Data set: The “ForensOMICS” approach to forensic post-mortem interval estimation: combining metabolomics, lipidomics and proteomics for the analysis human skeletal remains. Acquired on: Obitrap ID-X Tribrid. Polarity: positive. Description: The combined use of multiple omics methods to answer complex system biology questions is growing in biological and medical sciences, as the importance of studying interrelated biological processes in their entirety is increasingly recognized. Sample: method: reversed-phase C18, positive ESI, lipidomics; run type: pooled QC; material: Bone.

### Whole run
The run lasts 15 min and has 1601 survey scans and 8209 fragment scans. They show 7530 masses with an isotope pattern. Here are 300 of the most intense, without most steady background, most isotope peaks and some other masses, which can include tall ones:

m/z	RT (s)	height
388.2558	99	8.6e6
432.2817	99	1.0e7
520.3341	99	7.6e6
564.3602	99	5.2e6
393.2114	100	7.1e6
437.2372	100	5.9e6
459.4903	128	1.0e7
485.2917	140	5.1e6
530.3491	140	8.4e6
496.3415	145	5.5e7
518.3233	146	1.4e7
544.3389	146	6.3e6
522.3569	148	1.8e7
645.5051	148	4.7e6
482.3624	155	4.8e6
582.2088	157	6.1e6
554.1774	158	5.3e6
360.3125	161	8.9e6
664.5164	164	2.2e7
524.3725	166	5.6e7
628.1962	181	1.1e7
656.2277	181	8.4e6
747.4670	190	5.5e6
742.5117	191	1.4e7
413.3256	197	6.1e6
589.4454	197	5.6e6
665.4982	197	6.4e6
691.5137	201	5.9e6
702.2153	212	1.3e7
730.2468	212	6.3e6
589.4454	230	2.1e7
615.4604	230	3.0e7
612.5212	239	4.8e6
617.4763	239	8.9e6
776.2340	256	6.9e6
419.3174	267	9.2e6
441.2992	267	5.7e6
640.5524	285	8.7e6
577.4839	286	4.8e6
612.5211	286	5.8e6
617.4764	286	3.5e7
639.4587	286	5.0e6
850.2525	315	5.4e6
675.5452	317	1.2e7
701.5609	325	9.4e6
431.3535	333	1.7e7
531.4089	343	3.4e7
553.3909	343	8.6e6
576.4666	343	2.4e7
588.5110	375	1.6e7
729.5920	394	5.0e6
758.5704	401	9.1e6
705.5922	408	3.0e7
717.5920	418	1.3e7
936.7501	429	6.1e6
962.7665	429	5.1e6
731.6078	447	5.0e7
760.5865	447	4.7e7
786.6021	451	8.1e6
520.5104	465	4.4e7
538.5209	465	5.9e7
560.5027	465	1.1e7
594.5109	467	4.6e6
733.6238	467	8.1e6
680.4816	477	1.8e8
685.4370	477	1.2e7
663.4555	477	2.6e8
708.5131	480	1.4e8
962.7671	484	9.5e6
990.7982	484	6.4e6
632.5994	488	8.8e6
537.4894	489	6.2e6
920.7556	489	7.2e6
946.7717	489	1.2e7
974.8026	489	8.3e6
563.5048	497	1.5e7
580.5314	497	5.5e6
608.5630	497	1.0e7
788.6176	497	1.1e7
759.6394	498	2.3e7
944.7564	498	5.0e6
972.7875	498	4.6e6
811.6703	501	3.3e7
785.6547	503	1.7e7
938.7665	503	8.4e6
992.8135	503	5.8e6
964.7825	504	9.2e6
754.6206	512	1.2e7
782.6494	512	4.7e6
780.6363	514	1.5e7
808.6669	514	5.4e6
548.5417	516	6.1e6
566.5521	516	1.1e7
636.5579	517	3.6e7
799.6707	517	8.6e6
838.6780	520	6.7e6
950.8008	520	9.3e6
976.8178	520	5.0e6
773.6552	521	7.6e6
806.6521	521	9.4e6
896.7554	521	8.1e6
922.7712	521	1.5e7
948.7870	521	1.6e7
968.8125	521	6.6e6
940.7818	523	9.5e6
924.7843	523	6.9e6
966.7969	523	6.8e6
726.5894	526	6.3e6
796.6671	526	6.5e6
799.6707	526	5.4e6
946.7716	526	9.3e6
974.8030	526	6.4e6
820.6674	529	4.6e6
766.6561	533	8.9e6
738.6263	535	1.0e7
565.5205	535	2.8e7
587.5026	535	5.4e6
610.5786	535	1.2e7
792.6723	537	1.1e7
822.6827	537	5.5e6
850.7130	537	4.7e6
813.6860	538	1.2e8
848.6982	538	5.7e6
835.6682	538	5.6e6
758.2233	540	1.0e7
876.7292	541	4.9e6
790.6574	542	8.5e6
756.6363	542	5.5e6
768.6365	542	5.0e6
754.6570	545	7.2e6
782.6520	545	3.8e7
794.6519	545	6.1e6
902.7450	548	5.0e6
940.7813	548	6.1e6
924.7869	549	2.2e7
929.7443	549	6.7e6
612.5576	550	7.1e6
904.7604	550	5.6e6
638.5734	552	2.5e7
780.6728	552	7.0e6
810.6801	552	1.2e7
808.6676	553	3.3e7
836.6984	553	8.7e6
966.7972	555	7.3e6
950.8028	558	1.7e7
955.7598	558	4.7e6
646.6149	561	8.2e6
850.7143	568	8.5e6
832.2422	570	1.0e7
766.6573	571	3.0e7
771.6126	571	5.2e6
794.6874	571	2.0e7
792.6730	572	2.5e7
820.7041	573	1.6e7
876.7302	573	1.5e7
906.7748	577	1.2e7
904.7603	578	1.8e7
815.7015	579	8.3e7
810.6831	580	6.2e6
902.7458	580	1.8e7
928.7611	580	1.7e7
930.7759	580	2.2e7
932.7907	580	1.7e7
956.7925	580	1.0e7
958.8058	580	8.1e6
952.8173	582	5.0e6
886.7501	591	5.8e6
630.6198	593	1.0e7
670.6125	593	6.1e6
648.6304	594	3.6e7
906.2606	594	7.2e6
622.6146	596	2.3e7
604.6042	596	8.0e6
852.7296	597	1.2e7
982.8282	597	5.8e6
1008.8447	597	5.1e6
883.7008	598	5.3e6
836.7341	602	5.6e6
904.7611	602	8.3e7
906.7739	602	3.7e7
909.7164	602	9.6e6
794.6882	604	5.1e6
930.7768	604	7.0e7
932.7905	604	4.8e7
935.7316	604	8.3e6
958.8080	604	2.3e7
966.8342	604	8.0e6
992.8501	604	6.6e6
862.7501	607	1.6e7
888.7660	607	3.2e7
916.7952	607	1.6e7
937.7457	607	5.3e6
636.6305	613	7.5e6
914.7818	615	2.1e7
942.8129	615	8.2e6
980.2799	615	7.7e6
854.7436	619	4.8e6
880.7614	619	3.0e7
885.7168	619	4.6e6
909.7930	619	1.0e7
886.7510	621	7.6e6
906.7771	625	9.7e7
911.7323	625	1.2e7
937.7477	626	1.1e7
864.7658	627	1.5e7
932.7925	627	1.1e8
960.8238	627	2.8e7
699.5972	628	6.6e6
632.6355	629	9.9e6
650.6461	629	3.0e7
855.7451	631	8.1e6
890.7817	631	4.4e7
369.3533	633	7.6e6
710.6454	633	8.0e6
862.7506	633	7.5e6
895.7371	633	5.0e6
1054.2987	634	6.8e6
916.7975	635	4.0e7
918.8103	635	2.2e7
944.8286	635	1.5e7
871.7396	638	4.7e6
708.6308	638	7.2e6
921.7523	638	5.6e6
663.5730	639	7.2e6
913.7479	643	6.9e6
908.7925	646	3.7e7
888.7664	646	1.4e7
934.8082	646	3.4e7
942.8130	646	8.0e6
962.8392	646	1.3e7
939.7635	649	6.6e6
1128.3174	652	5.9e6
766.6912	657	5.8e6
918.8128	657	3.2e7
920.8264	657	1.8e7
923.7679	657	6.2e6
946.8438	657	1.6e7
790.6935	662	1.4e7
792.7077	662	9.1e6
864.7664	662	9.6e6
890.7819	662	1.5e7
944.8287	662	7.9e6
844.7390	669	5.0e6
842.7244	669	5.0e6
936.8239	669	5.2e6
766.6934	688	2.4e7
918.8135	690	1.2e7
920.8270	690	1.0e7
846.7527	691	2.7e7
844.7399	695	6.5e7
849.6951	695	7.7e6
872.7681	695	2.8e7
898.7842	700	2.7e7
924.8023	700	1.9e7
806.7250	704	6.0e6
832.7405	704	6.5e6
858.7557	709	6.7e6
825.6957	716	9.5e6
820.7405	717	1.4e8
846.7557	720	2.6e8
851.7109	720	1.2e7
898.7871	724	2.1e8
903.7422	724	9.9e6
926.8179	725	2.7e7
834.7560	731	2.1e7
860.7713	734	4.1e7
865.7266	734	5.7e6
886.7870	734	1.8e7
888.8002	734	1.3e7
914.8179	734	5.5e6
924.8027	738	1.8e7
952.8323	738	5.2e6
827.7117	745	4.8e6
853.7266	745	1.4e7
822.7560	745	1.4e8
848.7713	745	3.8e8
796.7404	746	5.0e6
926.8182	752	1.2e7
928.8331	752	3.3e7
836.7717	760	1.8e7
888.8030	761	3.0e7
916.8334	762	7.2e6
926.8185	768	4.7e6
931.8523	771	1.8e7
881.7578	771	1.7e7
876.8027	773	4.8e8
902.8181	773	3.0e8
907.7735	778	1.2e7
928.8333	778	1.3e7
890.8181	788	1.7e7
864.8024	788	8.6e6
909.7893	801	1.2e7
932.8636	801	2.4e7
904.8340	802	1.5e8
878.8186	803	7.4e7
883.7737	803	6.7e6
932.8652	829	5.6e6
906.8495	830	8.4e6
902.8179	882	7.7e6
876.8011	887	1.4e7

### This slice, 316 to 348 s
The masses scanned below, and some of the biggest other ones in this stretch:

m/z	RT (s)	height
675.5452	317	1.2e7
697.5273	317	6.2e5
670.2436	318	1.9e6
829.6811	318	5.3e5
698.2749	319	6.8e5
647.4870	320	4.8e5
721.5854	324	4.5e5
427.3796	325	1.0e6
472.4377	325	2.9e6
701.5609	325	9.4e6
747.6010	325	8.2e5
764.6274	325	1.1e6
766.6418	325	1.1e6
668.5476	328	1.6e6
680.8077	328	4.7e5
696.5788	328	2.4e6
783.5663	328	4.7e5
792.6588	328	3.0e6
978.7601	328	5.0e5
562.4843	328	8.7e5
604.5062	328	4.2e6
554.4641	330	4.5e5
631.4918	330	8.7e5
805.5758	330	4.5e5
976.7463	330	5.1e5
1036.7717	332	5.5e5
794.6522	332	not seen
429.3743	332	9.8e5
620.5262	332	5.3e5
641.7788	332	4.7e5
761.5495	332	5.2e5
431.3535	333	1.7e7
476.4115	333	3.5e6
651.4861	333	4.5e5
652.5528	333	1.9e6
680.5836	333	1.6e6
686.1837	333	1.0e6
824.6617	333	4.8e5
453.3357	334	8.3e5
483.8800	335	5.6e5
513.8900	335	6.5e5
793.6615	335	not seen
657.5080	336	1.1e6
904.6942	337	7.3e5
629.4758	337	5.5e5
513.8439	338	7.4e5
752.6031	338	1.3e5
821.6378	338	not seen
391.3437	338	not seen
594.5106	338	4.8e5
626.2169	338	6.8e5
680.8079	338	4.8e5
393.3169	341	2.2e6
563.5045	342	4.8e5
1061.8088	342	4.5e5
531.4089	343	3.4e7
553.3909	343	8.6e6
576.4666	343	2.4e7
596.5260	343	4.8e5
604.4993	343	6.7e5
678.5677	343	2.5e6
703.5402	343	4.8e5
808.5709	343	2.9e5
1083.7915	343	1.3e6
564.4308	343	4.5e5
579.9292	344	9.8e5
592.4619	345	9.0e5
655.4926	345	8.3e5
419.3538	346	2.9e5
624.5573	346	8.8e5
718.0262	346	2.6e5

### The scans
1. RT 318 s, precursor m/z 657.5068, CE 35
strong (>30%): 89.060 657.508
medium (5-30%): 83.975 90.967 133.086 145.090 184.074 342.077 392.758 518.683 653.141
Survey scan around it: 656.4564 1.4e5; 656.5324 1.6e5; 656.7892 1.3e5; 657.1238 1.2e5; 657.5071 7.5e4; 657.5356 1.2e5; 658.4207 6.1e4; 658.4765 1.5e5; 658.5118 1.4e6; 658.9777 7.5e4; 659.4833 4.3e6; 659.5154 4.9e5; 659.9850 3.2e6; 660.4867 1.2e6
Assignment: By mass alone: 89.060 C4H9O2+. No formula scored well. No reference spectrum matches. The spectrum may be mixed.

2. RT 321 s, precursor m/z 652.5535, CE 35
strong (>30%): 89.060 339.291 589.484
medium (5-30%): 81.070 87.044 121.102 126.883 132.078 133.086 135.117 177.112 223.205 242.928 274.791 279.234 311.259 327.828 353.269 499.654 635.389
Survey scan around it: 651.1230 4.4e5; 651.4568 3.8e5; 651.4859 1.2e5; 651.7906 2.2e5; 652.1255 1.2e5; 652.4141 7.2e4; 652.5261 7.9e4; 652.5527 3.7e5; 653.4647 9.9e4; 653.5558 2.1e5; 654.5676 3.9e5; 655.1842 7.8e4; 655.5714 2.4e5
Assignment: Best ion formula, uncertain: C39H74NO6+.
Peak formulas, by exact mass: 81.070 = C6H9+; 87.044 = C4H7O2+; 121.102 = C9H13+; 135.117 = C10H15+; 311.259 = C19H35O3+; 339.291 = C21H39O3+; 353.269 = C21H37O4+; 589.484 = C37H65O5+

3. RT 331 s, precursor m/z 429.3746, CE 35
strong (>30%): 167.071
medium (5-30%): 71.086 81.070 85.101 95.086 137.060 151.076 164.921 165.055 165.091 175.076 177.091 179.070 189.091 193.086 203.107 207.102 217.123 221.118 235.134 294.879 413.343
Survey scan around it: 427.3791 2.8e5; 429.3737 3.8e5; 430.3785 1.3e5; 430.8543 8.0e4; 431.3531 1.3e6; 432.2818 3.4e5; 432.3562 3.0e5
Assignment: Composition C29H49O2+; not identified further. A better scan would help confirm this. Some main peaks are unassigned, so the spectrum may be mixed.

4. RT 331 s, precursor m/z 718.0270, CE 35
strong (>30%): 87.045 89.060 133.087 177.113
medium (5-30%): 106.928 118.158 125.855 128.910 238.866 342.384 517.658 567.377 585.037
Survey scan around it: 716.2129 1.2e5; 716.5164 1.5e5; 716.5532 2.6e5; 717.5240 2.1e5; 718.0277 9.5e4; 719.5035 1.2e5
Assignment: By mass alone: 89.060 C4H9O2+, 87.045 C4H7O2+. No formula scored well. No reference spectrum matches. The spectrum may be mixed.

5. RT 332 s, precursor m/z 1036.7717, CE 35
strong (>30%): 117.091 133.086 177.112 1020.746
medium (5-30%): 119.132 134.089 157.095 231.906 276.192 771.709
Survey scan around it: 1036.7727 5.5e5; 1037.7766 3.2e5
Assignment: [M+NH4]+ of C52H106O18; a weak lead is CCCCCCCCCCCCCCCCCCOCCOCCOCCOCCOCCOCCOCCOCCOCCOCCOCCOCCOCCOCCOCCOCCOCCO or something close to it.
Peak formulas, by exact mass: 117.091 = C6H13O2+
Possible structures for C52H106O18 [M+NH4]+ (probability): 0.25 CCCCCCCCCCCCCCCCCCOCCOCCOCCOCCOCCOCCOCCOCCOCCOCCOCCOCCOCCOCCOCCOCCOCCO; 0.75 not listed

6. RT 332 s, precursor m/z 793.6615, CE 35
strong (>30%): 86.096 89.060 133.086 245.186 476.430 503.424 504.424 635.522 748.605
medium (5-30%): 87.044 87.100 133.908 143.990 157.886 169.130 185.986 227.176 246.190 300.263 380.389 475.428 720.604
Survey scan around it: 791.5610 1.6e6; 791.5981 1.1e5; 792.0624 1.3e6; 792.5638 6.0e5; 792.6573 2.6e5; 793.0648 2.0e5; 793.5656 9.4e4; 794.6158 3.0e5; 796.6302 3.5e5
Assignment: Precursor loses C2H7N to 748.605. By mass alone: 89.060 C4H9O2+, 87.044 C4H7O2+, 86.096 C5H12N+. No formula scored well. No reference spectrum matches.

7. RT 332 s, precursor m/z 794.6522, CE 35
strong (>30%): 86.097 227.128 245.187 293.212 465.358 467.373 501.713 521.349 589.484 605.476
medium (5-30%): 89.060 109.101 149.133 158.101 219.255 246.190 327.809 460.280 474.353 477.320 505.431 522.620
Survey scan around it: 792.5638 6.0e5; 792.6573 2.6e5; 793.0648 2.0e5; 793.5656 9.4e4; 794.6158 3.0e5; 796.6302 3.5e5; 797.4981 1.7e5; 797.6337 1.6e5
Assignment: By mass alone: 149.133 C11H17+, 109.101 C8H13+, 89.060 C4H9O2+, 86.097 C5H12N+. No formula scored well. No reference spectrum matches.

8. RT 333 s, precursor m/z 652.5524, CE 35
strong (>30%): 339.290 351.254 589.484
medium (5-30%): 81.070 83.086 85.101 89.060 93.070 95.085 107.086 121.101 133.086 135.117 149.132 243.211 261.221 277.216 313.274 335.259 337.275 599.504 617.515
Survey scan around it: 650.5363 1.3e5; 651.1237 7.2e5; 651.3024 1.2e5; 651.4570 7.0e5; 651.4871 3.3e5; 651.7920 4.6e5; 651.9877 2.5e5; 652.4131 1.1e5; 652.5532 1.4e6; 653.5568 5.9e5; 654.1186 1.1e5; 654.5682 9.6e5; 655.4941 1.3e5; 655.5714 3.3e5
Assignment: C39H74NO6+; most likely C39H70O6 as [M+NH4]+. No structure assigned. Class: Glycerolipids.
Peak formulas, by exact mass: 81.070 = C6H9+; 83.086 = C6H11+; 85.101 = C6H13+; 93.070 = C7H9+; 95.085 = C7H11+; 107.086 = C8H11+; 121.101 = C9H13+; 135.117 = C10H15+; 149.132 = C11H17+; 243.211 = C18H27+; 261.221 = C18H29O+; 277.216 = C18H29O2+; 313.274 = C19H37O3+; 335.259 = C21H35O3+; 337.275 = C21H37O3+; 339.290 = C21H39O3+; 351.254 = C21H35O4+; 589.484 = C37H65O5+; 599.504 = C39H67O4+; 617.515 = C39H69O5+

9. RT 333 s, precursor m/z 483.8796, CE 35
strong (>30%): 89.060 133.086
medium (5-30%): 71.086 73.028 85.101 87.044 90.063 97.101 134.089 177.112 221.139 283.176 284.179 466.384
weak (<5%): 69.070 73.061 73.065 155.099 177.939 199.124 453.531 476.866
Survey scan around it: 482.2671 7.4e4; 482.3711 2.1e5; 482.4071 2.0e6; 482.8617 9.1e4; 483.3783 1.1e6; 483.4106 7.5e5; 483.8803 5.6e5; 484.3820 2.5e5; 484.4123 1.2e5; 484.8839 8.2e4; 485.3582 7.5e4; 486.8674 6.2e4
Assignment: By mass alone: 97.101 C7H13+, 89.060 C4H9O2+, 87.044 C4H7O2+, 85.101 C6H13+, 73.028 C3H5O2+, 71.086 C5H11+. No formula scored well. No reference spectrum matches. The spectrum may be mixed.

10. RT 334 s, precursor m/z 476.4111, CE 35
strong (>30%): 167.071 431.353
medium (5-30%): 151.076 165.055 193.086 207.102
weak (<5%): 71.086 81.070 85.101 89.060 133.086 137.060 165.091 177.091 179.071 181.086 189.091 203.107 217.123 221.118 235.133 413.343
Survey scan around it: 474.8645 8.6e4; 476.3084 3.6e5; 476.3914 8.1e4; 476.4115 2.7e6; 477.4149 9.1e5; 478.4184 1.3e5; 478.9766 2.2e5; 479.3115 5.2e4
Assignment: Best ion formula, uncertain: C30H54NO3+. This spectrum alone may not be enough to confirm it.
Peak formulas, by exact mass: 151.076 = C9H11O2+; 165.055 = C9H9O3+; 165.091 = C10H13O2+; 167.071 = C9H11O3+; 193.086 = C11H13O3+; 207.102 = C12H15O3+; 413.343 = C28H45O2+; 431.353 = C28H47O3+

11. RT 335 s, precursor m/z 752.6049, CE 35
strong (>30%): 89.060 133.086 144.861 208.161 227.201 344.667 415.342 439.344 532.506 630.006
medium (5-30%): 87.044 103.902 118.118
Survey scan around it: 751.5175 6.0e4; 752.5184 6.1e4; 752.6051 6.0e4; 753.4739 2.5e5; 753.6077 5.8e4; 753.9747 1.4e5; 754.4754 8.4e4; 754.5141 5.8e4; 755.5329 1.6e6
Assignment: By mass alone: 89.060 C4H9O2+, 87.044 C4H7O2+. No formula scored well. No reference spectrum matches. The spectrum may be mixed.

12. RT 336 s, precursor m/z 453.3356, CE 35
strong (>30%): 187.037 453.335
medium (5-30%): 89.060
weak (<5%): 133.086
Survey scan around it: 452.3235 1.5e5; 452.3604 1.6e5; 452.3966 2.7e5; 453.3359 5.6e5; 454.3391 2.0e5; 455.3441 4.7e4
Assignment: C28H46NaO3+; most likely C28H46O3 as [M+Na]+. No structure assigned. This ion alone may not settle the call.
Peak formulas, by exact mass: 187.037 = C9H8NaO3+; 453.335 = C28H46NaO3+ (precursor)

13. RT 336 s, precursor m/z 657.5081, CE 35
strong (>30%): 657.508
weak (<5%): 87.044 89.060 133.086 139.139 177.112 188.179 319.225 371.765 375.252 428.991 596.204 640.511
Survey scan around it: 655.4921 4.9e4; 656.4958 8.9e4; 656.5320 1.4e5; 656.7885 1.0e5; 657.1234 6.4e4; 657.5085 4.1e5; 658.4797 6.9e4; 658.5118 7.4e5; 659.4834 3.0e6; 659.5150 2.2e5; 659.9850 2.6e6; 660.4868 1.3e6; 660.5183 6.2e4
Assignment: By mass alone: 89.060 C4H9O2+, 87.044 C4H7O2+. No formula scored well. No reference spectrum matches.

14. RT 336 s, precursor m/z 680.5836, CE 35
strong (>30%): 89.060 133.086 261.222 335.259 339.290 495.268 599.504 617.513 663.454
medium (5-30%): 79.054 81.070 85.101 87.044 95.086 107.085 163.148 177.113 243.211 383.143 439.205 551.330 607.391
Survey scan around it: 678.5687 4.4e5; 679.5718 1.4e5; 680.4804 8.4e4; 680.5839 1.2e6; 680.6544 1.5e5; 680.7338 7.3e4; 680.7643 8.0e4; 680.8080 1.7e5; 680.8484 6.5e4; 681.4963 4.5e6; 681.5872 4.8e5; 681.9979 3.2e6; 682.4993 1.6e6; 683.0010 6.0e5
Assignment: C41H78NO6+; most likely C41H74O6 as [M+NH4]+. No structure assigned.
Peak formulas, by exact mass: 79.054 = C6H7+; 81.070 = C6H9+; 85.101 = C6H13+; 87.044 = C4H7O2+; 95.086 = C7H11+; 107.085 = C8H11+; 163.148 = C12H19+; 243.211 = C18H27+; 261.222 = C18H29O+; 335.259 = C21H35O3+; 339.290 = C21H39O3+; 599.504 = C39H67O4+; 617.513 = C39H69O5+

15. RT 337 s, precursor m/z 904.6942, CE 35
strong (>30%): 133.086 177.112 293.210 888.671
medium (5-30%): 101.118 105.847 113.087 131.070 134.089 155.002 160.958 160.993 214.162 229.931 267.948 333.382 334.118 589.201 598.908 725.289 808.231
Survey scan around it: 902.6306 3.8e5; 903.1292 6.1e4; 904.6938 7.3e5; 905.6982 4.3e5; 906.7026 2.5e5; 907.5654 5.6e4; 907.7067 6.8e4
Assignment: By mass alone: 131.070 C6H11O3+. No formula scored well. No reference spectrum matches.

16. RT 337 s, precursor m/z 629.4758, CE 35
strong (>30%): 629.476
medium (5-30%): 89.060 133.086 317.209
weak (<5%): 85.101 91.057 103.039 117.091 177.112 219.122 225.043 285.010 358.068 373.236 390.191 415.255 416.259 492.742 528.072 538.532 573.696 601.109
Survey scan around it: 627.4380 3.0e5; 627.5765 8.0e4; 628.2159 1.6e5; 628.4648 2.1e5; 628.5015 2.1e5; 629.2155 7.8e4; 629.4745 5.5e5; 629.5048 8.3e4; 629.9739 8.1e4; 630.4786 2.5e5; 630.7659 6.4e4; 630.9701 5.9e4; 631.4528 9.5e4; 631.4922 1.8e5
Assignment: Best ion formula, uncertain: C37H66NaO6+.
Peak formulas, by exact mass: 85.101 = C6H13+; 103.039 = C4H7O3+; 117.091 = C6H13O2+; 317.209 = C18H30NaO3+; 373.236 = C21H34NaO4+; 629.476 = C37H66NaO6+ (precursor)

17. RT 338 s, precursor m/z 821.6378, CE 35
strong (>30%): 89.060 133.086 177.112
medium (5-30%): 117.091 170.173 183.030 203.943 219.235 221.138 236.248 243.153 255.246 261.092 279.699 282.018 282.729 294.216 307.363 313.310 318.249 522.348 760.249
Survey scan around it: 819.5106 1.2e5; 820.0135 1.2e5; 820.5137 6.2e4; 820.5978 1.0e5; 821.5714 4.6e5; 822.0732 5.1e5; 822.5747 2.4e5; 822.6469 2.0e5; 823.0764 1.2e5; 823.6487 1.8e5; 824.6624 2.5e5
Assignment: By mass alone: 117.091 C6H13O2+, 89.060 C4H9O2+. No formula scored well. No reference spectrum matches.

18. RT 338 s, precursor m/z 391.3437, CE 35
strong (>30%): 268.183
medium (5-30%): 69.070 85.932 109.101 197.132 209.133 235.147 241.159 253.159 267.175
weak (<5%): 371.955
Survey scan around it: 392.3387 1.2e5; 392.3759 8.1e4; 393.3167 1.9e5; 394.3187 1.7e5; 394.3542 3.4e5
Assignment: By mass alone: 109.101 C8H13+, 69.070 C5H9+. No formula scored well. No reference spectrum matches.

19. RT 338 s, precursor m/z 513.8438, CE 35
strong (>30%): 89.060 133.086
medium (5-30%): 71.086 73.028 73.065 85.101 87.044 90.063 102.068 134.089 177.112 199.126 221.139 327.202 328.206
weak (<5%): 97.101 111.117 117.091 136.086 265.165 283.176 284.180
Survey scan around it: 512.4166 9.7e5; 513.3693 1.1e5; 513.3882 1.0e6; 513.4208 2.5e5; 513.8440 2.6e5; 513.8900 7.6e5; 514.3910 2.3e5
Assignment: By mass alone: 89.060 C4H9O2+, 87.044 C4H7O2+, 85.101 C6H13+, 73.065 C4H9O+, 73.028 C3H5O2+, 71.086 C5H11+. No formula scored well. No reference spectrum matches. The spectrum may be mixed.

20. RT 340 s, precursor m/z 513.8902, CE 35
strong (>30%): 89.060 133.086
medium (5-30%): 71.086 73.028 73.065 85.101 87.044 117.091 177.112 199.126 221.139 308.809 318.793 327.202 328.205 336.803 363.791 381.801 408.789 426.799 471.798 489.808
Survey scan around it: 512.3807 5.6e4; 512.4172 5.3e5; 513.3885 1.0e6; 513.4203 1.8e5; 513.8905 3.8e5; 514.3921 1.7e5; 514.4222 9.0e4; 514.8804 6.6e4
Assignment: By mass alone: 117.091 C6H13O2+, 89.060 C4H9O2+, 87.044 C4H7O2+, 85.101 C6H13+, 73.065 C4H9O+, 73.028 C3H5O2+, 71.086 C5H11+. No formula scored well. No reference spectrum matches. The spectrum may be mixed.

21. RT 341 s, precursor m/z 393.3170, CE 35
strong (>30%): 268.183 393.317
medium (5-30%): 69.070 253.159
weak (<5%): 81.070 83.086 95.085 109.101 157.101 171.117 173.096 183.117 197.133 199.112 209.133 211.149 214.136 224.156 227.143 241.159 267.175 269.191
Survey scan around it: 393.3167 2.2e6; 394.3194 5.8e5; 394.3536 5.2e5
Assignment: [M+H]+ of C28H40O; best candidate, uncertain: Ergosta-4,6,8(14),22-tetraen-3-one, CC(C)C(C)C=CC(C)C1CCC2=C3C=CC4=CC(=O)CCC4(C)C3CCC21C.
Peak formulas, by exact mass: 69.070 = C5H9+; 83.086 = C6H11+; 109.101 = C8H13+; 171.117 = C13H15+; 183.117 = C14H15+; 197.133 = C15H17+; 209.133 = C16H17+; 211.149 = C16H19+; 253.159 = C18H21O+; 267.175 = C19H23O+; 268.183 = C19H24O+•; 269.191 = C19H25O+; 393.317 = C28H41O+ (precursor)
Possible structures for C28H40O [M+H]+ (probability): 0.67 Ergosta-4,6,8(14),22-tetraen-3-one, CC(C)C(C)C=CC(C)C1CCC2=C3C=CC4=CC(=O)CCC4(C)C3CCC21C; 0.33 not listed

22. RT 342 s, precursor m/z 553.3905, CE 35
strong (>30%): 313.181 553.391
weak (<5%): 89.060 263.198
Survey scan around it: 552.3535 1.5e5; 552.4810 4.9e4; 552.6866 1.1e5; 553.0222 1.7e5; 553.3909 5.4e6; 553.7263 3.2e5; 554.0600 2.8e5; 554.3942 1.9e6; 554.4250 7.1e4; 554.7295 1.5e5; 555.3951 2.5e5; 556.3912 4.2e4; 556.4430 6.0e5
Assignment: Likely CCCCCCCCCCCCOC(=O)CCSCCC(=O)OCCCCCCC(O)CCCCC or a close isomer (C30H58O5S, [M+Na]+). This ion alone may not settle the call.
Peak formulas, by exact mass: 263.198 = C15H28NaO2+; 313.181 = C15H30NaO3S+; 553.391 = C30H58NaO5S+ (precursor)

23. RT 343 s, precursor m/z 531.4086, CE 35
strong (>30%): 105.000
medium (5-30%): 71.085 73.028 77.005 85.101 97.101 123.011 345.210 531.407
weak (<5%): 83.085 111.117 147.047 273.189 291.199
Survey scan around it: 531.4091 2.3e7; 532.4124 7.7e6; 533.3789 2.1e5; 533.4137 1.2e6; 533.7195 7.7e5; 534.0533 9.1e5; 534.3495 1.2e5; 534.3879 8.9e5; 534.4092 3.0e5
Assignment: Appears at about the same time as scan 22, and the two masses fit one molecule, C30H58O5S, as [M+Na]+ there and [M+H]+ here. [M+H]+ of C30H58O5S; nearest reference CCCCCCCCCCCCOC(=O)CCSCCC(=O)OCCCCCCC(O)CCCCC, or a close isomer. The spectrum does not place double bonds or branches.
Peak formulas, by exact mass: 71.085 = C5H11+; 73.028 = C3H5O2+; 77.005 = C2H5OS+; 83.085 = C6H11+; 85.101 = C6H13+; 97.101 = C7H13+; 105.000 = C3H5O2S+; 111.117 = C8H15+; 123.011 = C3H7O3S+; 273.189 = C15H29O2S+; 291.199 = C15H31O3S+; 345.210 = C18H33O4S+; 531.407 = C30H59O5S+ (precursor)

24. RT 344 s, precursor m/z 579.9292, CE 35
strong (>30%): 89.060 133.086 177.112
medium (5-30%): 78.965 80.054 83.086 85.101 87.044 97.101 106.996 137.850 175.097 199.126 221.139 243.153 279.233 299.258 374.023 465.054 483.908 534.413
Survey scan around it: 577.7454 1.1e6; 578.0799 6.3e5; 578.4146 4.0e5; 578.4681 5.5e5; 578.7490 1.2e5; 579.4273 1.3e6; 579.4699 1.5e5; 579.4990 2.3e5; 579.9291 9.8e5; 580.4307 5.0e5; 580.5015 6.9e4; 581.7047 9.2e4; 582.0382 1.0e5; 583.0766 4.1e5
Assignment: By mass alone: 97.101 C7H13+, 89.060 C4H9O2+, 87.044 C4H7O2+, 85.101 C6H13+, 83.086 C6H11+. No formula scored well. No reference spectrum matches. The spectrum may be mixed.

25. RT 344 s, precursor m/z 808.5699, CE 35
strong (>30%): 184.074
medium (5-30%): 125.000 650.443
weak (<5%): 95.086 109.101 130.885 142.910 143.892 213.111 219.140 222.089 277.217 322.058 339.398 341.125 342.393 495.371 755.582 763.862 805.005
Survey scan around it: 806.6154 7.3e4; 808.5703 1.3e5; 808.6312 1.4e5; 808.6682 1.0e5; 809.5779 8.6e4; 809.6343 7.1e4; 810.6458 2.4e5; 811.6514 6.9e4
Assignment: [M+H]+ of C42H82NO11P; a weak lead is CCCCCCCCCCCCCCCC(=O)OCC(COP(=O)([O-])OCC[N+](C)(C)C)OC(=O)CCCCCCCC1OOC(CCCCCCCC)O1 or something close to it. The spectrum may be mixed.
Peak formulas, by exact mass: 125.000 = C2H6O4P+; 184.074 = C5H15NO4P+; 277.217 = C18H29O2+

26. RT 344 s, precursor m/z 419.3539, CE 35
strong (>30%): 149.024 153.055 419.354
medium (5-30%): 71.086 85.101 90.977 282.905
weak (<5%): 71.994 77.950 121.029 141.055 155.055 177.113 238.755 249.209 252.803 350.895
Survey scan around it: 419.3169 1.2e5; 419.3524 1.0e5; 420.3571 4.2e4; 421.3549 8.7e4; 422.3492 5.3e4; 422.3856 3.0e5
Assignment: By mass alone: 153.055 C8H9O3+, 85.101 C6H13+, 71.086 C5H11+. No formula scored well. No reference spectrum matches. The spectrum may be mixed.

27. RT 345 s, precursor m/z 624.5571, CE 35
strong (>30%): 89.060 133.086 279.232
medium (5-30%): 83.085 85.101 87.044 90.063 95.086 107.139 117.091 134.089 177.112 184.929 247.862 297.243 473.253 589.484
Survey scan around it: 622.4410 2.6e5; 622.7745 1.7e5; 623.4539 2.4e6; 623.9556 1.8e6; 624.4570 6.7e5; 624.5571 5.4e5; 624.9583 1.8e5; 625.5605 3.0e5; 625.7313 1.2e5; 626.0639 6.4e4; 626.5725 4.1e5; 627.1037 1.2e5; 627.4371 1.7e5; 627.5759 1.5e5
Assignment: By mass alone: 117.091 C6H13O2+, 95.086 C7H11+, 89.060 C4H9O2+, 87.044 C4H7O2+, 85.101 C6H13+, 83.085 C6H11+. No formula scored well. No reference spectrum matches. The spectrum may be mixed.

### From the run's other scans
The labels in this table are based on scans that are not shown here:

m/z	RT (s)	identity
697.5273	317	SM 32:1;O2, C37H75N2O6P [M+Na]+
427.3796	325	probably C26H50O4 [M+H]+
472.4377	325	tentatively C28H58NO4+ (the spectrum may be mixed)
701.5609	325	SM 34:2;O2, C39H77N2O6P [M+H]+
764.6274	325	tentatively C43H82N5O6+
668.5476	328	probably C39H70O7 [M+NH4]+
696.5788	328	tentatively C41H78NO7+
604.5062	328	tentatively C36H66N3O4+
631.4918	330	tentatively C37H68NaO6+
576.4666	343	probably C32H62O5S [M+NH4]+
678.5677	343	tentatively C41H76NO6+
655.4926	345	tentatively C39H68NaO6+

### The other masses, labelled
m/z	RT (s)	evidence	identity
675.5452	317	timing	probably [M+H]+ of the molecule that gives 697.5273 (SM 32:1;O2)
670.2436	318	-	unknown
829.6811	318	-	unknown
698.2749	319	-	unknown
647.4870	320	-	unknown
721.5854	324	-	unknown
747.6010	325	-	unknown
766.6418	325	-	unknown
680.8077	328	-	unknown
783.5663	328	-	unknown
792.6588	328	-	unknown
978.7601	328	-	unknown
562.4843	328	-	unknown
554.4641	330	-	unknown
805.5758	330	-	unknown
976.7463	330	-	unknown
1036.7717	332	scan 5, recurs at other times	tentatively CCCCCCCCCCCCCCCCCCOCCOCCOCCOCCOCCOCCOCCOCCOCCOCCOCCOCCOCCOCCOCCOCCOCCO or an isomer, C52H106O18 [M+NH4]+, usually a lab contaminant (perhaps background, or a peak's tail)
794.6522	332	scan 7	unknown
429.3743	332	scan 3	probably C29H49O2+ (the spectrum may be mixed)
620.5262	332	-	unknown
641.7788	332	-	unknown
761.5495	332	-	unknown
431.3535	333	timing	probably [M+H]+ of the molecule that gives 453.3357 (C28H46O3)
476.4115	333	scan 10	tentatively C30H54NO3+
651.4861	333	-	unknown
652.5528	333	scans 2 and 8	probably C39H70O6 [M+NH4]+
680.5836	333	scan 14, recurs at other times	probably C41H74O6 [M+NH4]+ (perhaps background, or a peak's tail)
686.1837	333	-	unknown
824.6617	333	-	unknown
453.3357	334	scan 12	probably C28H46O3 [M+Na]+
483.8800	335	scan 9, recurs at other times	unknown (perhaps background, or a peak's tail)
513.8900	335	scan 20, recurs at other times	unknown (perhaps background, or a peak's tail)
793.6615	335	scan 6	unknown
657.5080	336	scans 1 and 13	unknown
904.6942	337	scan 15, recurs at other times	unknown (perhaps background, or a peak's tail)
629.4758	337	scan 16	tentatively C37H66NaO6+
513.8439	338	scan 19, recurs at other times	unknown (perhaps background, or a peak's tail)
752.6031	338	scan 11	unknown
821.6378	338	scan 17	unknown
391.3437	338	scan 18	unknown
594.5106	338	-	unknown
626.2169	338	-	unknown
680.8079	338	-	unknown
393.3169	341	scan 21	tentatively Ergosta-4,6,8(14),22-tetraen-3-one, C28H40O [M+H]+
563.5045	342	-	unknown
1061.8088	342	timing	probably [2M+H]+ of the molecule that gives 553.3909 (likely CCCCCCCCCCCCOC(=O)CCSCCC(=O)OCCCCCCC(O)CCCCC or an isomer), usually a lab contaminant
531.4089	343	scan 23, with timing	probably [M+H]+ of the molecule that gives 553.3909 (likely CCCCCCCCCCCCOC(=O)CCSCCC(=O)OCCCCCCC(O)CCCCC or an isomer), usually a lab contaminant
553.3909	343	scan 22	likely CCCCCCCCCCCCOC(=O)CCSCCC(=O)OCCCCCCC(O)CCCCC or an isomer, C30H58O5S [M+Na]+, usually a lab contaminant
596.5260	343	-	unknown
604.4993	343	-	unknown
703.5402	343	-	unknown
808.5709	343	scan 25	tentatively CCCCCCCCCCCCCCCC(=O)OCC(COP(=O)([O-])OCC[N+](C)(C)C)OC(=O)CCCCCCCC1OOC(CCCCCCCC)O1 or an isomer, C42H82NO11P [M+H]+ (the spectrum may be mixed)
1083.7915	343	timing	probably [2M+Na]+ of the molecule that gives 553.3909 (likely CCCCCCCCCCCCOC(=O)CCSCCC(=O)OCCCCCCC(O)CCCCC or an isomer), usually a lab contaminant
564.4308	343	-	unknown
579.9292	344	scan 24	unknown
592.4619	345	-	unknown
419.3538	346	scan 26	unknown
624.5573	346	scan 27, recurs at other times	unknown (perhaps background, or a peak's tail)
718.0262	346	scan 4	unknown

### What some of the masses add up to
- At 317 s, 2 masses probably come from one molecule, SM 32:1;O2 (C37H75N2O6P): 697.5273 [M+Na]+ and 675.5452 [M+H]+.
- At 334 s, 2 masses probably come from one molecule, C28H46O3: 453.3357 [M+Na]+ and 431.3535 [M+H]+.
- At 343 s, 4 masses probably come from one molecule, likely CCCCCCCCCCCCOC(=O)CCSCCC(=O)OCCCCCCC(O)CCCCC or an isomer (C30H58O5S), usually a lab contaminant: 553.3909 [M+Na]+, 531.4089 [M+H]+, 1061.8088 [2M+H]+ and 1083.7915 [2M+Na]+.